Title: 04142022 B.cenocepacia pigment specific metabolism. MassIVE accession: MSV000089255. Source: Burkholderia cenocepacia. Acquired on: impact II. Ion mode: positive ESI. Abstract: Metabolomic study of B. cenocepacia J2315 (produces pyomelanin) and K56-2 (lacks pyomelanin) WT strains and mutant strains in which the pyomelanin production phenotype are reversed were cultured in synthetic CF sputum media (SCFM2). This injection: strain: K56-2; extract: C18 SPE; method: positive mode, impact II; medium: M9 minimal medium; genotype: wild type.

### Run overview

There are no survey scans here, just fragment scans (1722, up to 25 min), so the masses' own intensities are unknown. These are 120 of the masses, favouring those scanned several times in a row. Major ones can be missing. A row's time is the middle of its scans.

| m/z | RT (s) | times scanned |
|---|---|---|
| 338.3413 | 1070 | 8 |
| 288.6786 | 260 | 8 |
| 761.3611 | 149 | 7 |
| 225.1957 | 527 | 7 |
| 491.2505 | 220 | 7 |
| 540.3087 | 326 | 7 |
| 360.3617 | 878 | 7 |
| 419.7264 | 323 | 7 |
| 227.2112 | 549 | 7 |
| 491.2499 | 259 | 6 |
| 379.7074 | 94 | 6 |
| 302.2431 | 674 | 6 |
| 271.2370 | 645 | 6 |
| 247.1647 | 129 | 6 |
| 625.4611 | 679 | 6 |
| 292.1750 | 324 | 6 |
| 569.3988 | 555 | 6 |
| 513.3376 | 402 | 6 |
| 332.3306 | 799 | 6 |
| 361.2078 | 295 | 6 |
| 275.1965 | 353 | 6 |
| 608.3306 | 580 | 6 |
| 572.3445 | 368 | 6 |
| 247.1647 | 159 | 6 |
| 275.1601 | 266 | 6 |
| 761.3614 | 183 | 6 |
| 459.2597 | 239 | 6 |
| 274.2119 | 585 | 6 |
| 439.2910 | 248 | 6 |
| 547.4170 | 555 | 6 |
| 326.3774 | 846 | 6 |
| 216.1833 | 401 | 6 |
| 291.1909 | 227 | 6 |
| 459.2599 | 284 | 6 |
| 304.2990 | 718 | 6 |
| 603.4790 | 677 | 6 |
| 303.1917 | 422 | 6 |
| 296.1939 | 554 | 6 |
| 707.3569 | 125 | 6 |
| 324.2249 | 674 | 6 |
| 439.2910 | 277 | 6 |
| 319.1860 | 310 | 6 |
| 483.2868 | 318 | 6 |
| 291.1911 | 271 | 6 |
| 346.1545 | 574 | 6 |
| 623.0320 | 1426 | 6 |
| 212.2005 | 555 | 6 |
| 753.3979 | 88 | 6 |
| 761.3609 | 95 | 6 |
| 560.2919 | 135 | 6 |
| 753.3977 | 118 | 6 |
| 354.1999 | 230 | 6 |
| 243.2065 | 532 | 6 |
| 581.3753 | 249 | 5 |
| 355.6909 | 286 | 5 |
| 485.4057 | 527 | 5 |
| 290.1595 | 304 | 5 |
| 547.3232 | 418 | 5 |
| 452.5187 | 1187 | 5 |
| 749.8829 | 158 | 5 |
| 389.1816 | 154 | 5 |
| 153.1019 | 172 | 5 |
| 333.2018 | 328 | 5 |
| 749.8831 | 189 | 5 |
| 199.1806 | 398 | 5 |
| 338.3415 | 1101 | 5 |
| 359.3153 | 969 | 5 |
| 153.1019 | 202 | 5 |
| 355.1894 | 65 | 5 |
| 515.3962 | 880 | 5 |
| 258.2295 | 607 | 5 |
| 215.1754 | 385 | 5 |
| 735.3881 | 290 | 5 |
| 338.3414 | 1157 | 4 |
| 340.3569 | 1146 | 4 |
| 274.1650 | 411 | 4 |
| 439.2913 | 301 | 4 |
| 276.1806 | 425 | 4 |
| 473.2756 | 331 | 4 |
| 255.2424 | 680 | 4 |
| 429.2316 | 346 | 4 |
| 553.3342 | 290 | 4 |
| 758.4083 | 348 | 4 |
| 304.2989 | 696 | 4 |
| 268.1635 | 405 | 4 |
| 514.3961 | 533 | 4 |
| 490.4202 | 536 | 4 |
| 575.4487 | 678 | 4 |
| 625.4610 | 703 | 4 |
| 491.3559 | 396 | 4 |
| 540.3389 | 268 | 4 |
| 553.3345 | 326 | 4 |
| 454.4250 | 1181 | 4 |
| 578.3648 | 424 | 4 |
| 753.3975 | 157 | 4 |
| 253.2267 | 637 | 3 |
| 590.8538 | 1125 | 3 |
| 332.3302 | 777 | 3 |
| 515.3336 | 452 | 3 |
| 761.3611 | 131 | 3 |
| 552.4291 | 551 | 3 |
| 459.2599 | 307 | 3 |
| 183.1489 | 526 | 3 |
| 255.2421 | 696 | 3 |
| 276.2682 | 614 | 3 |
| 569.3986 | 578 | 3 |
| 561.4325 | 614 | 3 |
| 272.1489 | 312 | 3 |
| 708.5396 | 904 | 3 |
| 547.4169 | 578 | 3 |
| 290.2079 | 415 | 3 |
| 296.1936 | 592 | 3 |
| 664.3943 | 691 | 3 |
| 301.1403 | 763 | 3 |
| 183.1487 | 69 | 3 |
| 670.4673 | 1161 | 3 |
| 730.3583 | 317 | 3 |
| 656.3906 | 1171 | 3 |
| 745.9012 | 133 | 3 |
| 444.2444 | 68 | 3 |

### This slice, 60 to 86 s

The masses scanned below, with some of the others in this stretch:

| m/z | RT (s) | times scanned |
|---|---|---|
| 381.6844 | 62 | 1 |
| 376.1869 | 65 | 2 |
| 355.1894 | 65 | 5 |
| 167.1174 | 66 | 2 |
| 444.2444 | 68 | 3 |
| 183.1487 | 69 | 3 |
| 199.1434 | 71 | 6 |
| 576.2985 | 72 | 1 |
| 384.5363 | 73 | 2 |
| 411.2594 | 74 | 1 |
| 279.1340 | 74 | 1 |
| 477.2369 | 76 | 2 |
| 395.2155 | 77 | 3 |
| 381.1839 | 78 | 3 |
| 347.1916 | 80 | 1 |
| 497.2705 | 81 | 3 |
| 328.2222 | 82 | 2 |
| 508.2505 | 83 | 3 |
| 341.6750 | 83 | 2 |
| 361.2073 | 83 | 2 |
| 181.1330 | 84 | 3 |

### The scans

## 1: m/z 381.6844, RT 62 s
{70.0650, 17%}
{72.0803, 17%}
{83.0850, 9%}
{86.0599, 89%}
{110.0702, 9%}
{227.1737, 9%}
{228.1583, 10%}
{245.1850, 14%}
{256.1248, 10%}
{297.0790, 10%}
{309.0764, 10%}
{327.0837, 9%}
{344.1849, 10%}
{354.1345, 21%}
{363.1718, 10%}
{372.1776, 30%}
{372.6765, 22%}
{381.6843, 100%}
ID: Low-mass fragments fit 86.0599 C4H8NO+, 83.0850 C6H11+, 72.0803 C4H10N+, 70.0650 C4H8N+. No formula scored well. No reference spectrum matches.

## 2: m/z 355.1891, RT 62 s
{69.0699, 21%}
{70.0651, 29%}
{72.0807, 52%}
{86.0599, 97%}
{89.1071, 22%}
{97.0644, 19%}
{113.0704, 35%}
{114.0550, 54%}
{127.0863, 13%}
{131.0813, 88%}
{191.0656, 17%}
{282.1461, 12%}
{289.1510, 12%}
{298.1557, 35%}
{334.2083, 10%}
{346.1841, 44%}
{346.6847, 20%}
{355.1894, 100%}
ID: Low-mass fragments fit 131.0813 C5H11N2O2+, 114.0550 C5H8NO2+, 113.0704 C5H9N2O+, 86.0599 C4H8NO+, 72.0807 C4H10N+. Ranked ion formulas (unconfirmed): C14H31N2O6S+ 0.13. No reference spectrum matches.

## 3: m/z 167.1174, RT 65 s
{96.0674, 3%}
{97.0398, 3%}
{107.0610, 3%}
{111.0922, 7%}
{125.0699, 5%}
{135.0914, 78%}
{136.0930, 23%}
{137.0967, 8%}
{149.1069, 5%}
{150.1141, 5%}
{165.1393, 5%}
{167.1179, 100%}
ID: Losses from the precursor: CH4O to 135.0914. C9H15N2O+; most likely C9H14N2O as [M+H]+. No structure assigned.

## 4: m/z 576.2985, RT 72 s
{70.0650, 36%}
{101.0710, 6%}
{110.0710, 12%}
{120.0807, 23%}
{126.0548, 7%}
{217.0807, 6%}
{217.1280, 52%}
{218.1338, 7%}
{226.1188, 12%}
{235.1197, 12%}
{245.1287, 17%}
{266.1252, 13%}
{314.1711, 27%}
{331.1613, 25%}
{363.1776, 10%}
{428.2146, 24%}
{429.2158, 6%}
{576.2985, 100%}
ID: Low-mass fragments fit 120.0807 C8H10N+, 110.0710 C5H8N3+, 101.0710 C4H9N2O+, 70.0650 C4H8N+. No formula scored well. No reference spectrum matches.

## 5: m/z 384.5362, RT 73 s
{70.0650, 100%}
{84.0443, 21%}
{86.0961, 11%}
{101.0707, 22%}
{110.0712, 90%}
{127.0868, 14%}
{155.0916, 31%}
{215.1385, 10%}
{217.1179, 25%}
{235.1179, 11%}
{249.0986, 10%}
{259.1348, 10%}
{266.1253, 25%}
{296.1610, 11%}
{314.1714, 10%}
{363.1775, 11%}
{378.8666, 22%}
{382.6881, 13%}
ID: Low-mass fragments fit 127.0868 C6H11N2O+, 101.0707 C4H9N2O+, 86.0961 C5H12N+, 84.0443 C4H6NO+, 70.0650 C4H8N+. No formula scored well. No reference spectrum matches.

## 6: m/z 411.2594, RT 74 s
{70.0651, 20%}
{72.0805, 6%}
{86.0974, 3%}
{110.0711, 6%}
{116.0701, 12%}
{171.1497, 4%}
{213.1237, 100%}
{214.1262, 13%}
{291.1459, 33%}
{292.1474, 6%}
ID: Likely CC(C)C(N)C(=O)NC(C(=O)N1CCCC1C(=O)N1CCCC1C(=O)O)C(C)C or a close isomer (C20H34N4O5, [M+H]+).

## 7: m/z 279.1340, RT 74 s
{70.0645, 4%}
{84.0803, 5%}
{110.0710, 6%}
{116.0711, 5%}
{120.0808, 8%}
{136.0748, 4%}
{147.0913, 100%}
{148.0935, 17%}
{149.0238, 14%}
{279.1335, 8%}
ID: Losses from the precursor: C5H8O4 to 147.0913. Likely alpha-ribazole, Cc1cc2ncn(C3OC(CO)C(O)C3O)c2cc1C (C14H18N2O4, [M+H]+). Class: Nucleoside and nucleotide analogues.
Chance of each structure for C14H18N2O4 [M+H]+: alpha-ribazole, Cc1cc2ncn(C3OC(CO)C(O)C3O)c2cc1C: 80%; something else: 20%

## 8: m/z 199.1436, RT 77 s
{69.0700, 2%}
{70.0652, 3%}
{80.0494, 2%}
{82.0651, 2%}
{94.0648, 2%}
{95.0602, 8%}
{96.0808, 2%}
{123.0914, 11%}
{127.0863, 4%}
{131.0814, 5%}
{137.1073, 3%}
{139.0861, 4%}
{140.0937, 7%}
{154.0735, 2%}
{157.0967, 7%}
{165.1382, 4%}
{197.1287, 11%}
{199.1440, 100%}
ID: Losses from the precursor: C3H6 to 157.0967, C5H8 to 131.0814. Best ion formula, uncertain: C10H19N2O2+.

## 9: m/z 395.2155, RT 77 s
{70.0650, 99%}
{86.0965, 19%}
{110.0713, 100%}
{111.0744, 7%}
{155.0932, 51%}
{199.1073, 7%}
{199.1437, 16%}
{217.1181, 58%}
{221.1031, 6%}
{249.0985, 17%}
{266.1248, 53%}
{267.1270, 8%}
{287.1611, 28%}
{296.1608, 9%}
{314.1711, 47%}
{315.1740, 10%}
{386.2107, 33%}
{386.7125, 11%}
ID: Low-mass fragments fit 86.0965 C5H12N+, 70.0650 C4H8N+. No formula scored well. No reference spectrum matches.

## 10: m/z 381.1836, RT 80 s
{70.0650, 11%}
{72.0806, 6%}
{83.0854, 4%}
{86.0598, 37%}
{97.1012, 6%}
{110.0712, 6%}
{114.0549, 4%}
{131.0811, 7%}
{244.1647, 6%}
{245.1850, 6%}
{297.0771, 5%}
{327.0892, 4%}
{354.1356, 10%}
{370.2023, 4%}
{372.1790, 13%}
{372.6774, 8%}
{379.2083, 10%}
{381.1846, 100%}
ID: Low-mass fragments fit 131.0811 C5H11N2O2+, 110.0712 C5H8N3+, 86.0598 C4H8NO+, 72.0806 C4H10N+, 70.0650 C4H8N+. No formula scored well. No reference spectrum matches.

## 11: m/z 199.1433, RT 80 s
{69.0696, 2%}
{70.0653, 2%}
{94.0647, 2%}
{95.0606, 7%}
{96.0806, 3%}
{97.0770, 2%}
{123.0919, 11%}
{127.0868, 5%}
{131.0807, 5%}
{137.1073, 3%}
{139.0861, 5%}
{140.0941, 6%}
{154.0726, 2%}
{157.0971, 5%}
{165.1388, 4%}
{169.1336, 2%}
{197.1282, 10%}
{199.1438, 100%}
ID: Losses from the precursor: CH2O to 169.1336, C3H6 to 157.0971, C5H8 to 131.0807. Assigned ions: 127.0868 C6H11N2O+, 123.0919 C7H11N2+, 95.0606 C5H7N2+. Best ion formula, uncertain: C10H19N2O2+.

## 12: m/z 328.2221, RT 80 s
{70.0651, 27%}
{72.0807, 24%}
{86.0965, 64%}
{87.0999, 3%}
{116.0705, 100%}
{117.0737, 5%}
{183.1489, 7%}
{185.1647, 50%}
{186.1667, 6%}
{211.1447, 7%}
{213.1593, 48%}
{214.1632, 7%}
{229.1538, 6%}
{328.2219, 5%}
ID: Assigned ions: 213.1593 C11H21N2O2+, 185.1647 C10H21N2O+, 116.0705 C5H10NO2+, 86.0965 C5H12N+. C16H30N3O4+; most likely C16H29N3O4 as [M+H]+. No structure assigned. Class: Carboxylic acids and derivatives.
Chance of each structure for C16H29N3O4 [M+H]+: Ile-Val-Pro, CCC(C)C(N)C(=O)NC(C(=O)N1CCCC1C(=O)O)C(C)C: 10%; Val-Ile-Pro, CCC(C)C(NC(=O)C(N)C(C)C)C(=O)N1CCCC1C(=O)O: 8%; Leu-Val-Pro, CC(C)CC(N)C(=O)NC(C(=O)N1CCCC1C(=O)O)C(C)C: 6%; Val-Leu-Pro, CC(C)CC(NC(=O)C(N)C(C)C)C(=O)N1CCCC1C(=O)O: 4%; something else: 72%

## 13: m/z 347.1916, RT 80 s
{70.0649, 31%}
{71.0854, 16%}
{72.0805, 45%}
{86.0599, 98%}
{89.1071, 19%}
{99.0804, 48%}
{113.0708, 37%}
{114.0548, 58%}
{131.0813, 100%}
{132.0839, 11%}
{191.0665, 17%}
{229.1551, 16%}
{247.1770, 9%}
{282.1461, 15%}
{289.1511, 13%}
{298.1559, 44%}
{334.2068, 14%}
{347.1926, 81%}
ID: Best ion formula, uncertain: C14H27N4O6+. This spectrum alone may not be enough to confirm it.

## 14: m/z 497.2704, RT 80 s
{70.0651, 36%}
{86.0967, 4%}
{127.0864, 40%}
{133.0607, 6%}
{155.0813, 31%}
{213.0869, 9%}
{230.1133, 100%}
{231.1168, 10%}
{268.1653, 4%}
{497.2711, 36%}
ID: Tentatively CCC(C)C(NC(=O)C1CCCN1C(=O)CN)C(=O)N1CCCC1C(=O)NC(CC(N)=O)C(=O)O or a related isomer (C22H36N6O7, [M+H]+).

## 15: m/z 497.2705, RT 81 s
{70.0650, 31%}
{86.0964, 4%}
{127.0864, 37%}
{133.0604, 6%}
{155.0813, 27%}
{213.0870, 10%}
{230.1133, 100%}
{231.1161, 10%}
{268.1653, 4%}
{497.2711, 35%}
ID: Tentatively CCC(C)C(NC(=O)C1CCCN1C(=O)CN)C(=O)N1CCCC1C(=O)NC(CC(N)=O)C(=O)O or a related isomer (C22H36N6O7, [M+H]+). Class: Polypeptides.

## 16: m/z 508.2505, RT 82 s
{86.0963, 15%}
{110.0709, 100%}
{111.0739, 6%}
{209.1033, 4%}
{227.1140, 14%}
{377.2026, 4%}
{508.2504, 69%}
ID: C22H34N7O7+; most likely C22H33N7O7 as [M+H]+. No structure assigned. Class: Polypeptides. This scan alone may not settle the call.
Chance of each structure for C22H33N7O7 [M+H]+: CCC(C)C(NC(=O)CNC(=O)C1CCC(=O)N1)C(=O)NC(Cc1cnc[nH]1)C(=O)NC(C)C(=O)O (in silico): 17%; something else: 83%

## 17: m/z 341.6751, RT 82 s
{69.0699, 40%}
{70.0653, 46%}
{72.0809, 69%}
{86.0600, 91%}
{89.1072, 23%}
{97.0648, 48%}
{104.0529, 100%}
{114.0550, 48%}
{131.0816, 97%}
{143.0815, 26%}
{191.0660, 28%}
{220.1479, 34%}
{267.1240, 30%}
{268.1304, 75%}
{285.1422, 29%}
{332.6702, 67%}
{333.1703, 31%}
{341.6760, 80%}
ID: Low-mass fragments fit 131.0816 C5H11N2O2+, 114.0550 C5H8NO2+, 86.0600 C4H8NO+, 72.0809 C4H10N+, 70.0653 C4H8N+. No formula scored well. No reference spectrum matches.

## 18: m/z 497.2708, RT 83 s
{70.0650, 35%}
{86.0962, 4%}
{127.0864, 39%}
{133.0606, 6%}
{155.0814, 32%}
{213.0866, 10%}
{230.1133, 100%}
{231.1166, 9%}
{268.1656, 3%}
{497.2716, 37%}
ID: Peaks explained: 230.1133 C9H16N3O4+, 155.0814 C7H11N2O2+, 127.0864 C6H11N2O+, 70.0650 C4H8N+. Tentatively CCC(C)C(NC(=O)C1CCCN1C(=O)CN)C(=O)N1CCCC1C(=O)NC(CC(N)=O)C(=O)O or a related isomer (C22H36N6O7, [M+H]+).
Chance of each structure for C22H36N6O7 [M+H]+: CCC(C)C(NC(=O)C1CCCN1C(=O)CN)C(=O)N1CCCC1C(=O)NC(CC(N)=O)C(=O)O: 20%; CC(C)CC(NC(=O)C1CCCN1C(=O)CN)C(=O)N1CCCC1C(=O)NC(CC(N)=O)C(=O)O (in silico): 6%; something else: 74%

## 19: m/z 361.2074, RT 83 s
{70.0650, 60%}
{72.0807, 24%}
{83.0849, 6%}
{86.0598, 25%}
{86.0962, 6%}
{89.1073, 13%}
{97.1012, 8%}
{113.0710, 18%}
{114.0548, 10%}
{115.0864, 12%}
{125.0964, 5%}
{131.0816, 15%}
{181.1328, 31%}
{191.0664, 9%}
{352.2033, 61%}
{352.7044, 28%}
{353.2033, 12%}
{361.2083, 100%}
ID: Best ion formula, uncertain: C15H29N4O6+. This spectrum alone may not be enough to confirm it.

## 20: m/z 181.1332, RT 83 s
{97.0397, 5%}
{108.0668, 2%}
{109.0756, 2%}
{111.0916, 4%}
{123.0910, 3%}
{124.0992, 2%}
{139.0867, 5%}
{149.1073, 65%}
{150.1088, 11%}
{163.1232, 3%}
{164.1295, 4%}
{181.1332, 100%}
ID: Losses from the precursor: CH4O to 149.1073. Fragments: 149.1073 C9H13N2+, 139.0867 C7H11N2O+, 111.0916 C6H11N2+, 97.0397 C4H5N2O+. C10H17N2O+; most likely C10H16N2O as [M+H]+. No structure assigned.

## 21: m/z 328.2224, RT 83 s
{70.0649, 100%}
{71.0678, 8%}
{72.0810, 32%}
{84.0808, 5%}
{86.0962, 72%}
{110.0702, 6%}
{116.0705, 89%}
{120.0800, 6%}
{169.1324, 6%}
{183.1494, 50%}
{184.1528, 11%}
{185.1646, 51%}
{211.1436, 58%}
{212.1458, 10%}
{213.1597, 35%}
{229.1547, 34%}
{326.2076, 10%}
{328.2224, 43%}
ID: Peaks explained: 211.1436 C11H19N2O2+, 185.1646 C10H21N2O+, 183.1494 C10H19N2O+, 116.0705 C5H10NO2+, 86.0962 C5H12N+, 70.0649 C4H8N+. C16H30N3O4+; most likely C16H29N3O4 as [M+H]+. No structure assigned.
Chance of each structure for C16H29N3O4 [M+H]+: Ile-Val-Pro, CCC(C)C(N)C(=O)NC(C(=O)N1CCCC1C(=O)O)C(C)C: 14%; Leu-Val-Pro, CC(C)CC(N)C(=O)NC(C(=O)N1CCCC1C(=O)O)C(C)C: 6%; Val-Ile-Pro, CCC(C)C(NC(=O)C(N)C(C)C)C(=O)N1CCCC1C(=O)O: 6%; something else: 74%

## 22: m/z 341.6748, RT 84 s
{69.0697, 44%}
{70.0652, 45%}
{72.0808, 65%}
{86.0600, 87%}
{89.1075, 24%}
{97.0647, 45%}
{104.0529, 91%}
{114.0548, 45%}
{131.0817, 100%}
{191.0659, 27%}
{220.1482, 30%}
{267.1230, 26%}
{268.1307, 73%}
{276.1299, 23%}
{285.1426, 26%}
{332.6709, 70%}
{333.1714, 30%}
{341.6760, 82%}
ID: Low-mass fragments fit 131.0817 C5H11N2O2+, 114.0548 C5H8NO2+, 86.0600 C4H8NO+, 72.0808 C4H10N+, 70.0652 C4H8N+. No formula scored well. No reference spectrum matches.

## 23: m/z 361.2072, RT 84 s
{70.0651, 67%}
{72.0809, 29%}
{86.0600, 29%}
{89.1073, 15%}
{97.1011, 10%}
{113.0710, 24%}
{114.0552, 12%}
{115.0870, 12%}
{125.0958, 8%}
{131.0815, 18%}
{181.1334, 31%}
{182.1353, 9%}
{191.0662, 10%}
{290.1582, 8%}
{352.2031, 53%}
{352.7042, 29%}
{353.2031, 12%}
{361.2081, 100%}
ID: Best ion formula, uncertain: C15H29N4O6+. This spectrum alone may not be enough to confirm it.

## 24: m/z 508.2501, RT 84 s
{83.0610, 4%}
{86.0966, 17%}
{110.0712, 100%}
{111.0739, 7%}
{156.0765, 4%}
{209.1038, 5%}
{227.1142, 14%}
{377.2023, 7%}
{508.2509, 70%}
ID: C22H34N7O7+; most likely C22H33N7O7 as [M+H]+. No structure assigned. This scan alone may not settle the call.
Chance of each structure for C22H33N7O7 [M+H]+: CCC(C)C(NC(=O)CNC(=O)C1CCC(=O)N1)C(=O)NC(Cc1cnc[nH]1)C(=O)NC(C)C(=O)O (in silico): 17%; something else: 83%

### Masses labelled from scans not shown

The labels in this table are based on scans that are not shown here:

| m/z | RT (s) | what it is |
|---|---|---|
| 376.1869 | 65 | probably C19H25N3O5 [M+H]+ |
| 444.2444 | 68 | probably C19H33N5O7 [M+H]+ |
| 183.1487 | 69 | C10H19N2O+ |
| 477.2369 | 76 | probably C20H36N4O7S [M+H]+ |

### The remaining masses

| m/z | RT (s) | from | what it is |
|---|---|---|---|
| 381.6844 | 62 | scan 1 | no label |
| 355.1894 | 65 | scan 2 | no label |
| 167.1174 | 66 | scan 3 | probably C9H14N2O [M+H]+ |
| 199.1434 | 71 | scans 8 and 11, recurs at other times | tentatively C10H19N2O2+ (perhaps background, or a peak's tail) |
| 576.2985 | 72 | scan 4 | no label |
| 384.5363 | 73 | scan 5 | no label |
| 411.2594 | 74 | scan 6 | likely CC(C)C(N)C(=O)NC(C(=O)N1CCCC1C(=O)N1CCCC1C(=O)O)C(C)C or an isomer, C20H34N4O5 [M+H]+ |
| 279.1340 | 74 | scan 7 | likely alpha-ribazole, C14H18N2O4 [M+H]+ |
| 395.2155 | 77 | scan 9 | no label |
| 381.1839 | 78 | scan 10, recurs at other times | no label (perhaps background, or a peak's tail) |
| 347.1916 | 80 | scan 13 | tentatively C14H27N4O6+ |
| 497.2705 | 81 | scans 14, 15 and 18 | tentatively CCC(C)C(NC(=O)C1CCCN1C(=O)CN)C(=O)N1CCCC1C(=O)NC(CC(N)=O)C(=O)O or an isomer, C22H36N6O7 [M+H]+ |
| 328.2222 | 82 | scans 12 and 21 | probably C16H29N3O4 [M+H]+ |
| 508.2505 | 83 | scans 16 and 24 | probably C22H33N7O7 [M+H]+ |
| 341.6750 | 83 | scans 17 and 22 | no label |
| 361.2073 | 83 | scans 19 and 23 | tentatively C15H29N4O6+ |
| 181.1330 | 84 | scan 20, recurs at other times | probably C10H16N2O [M+H]+ (perhaps background, or a peak's tail) |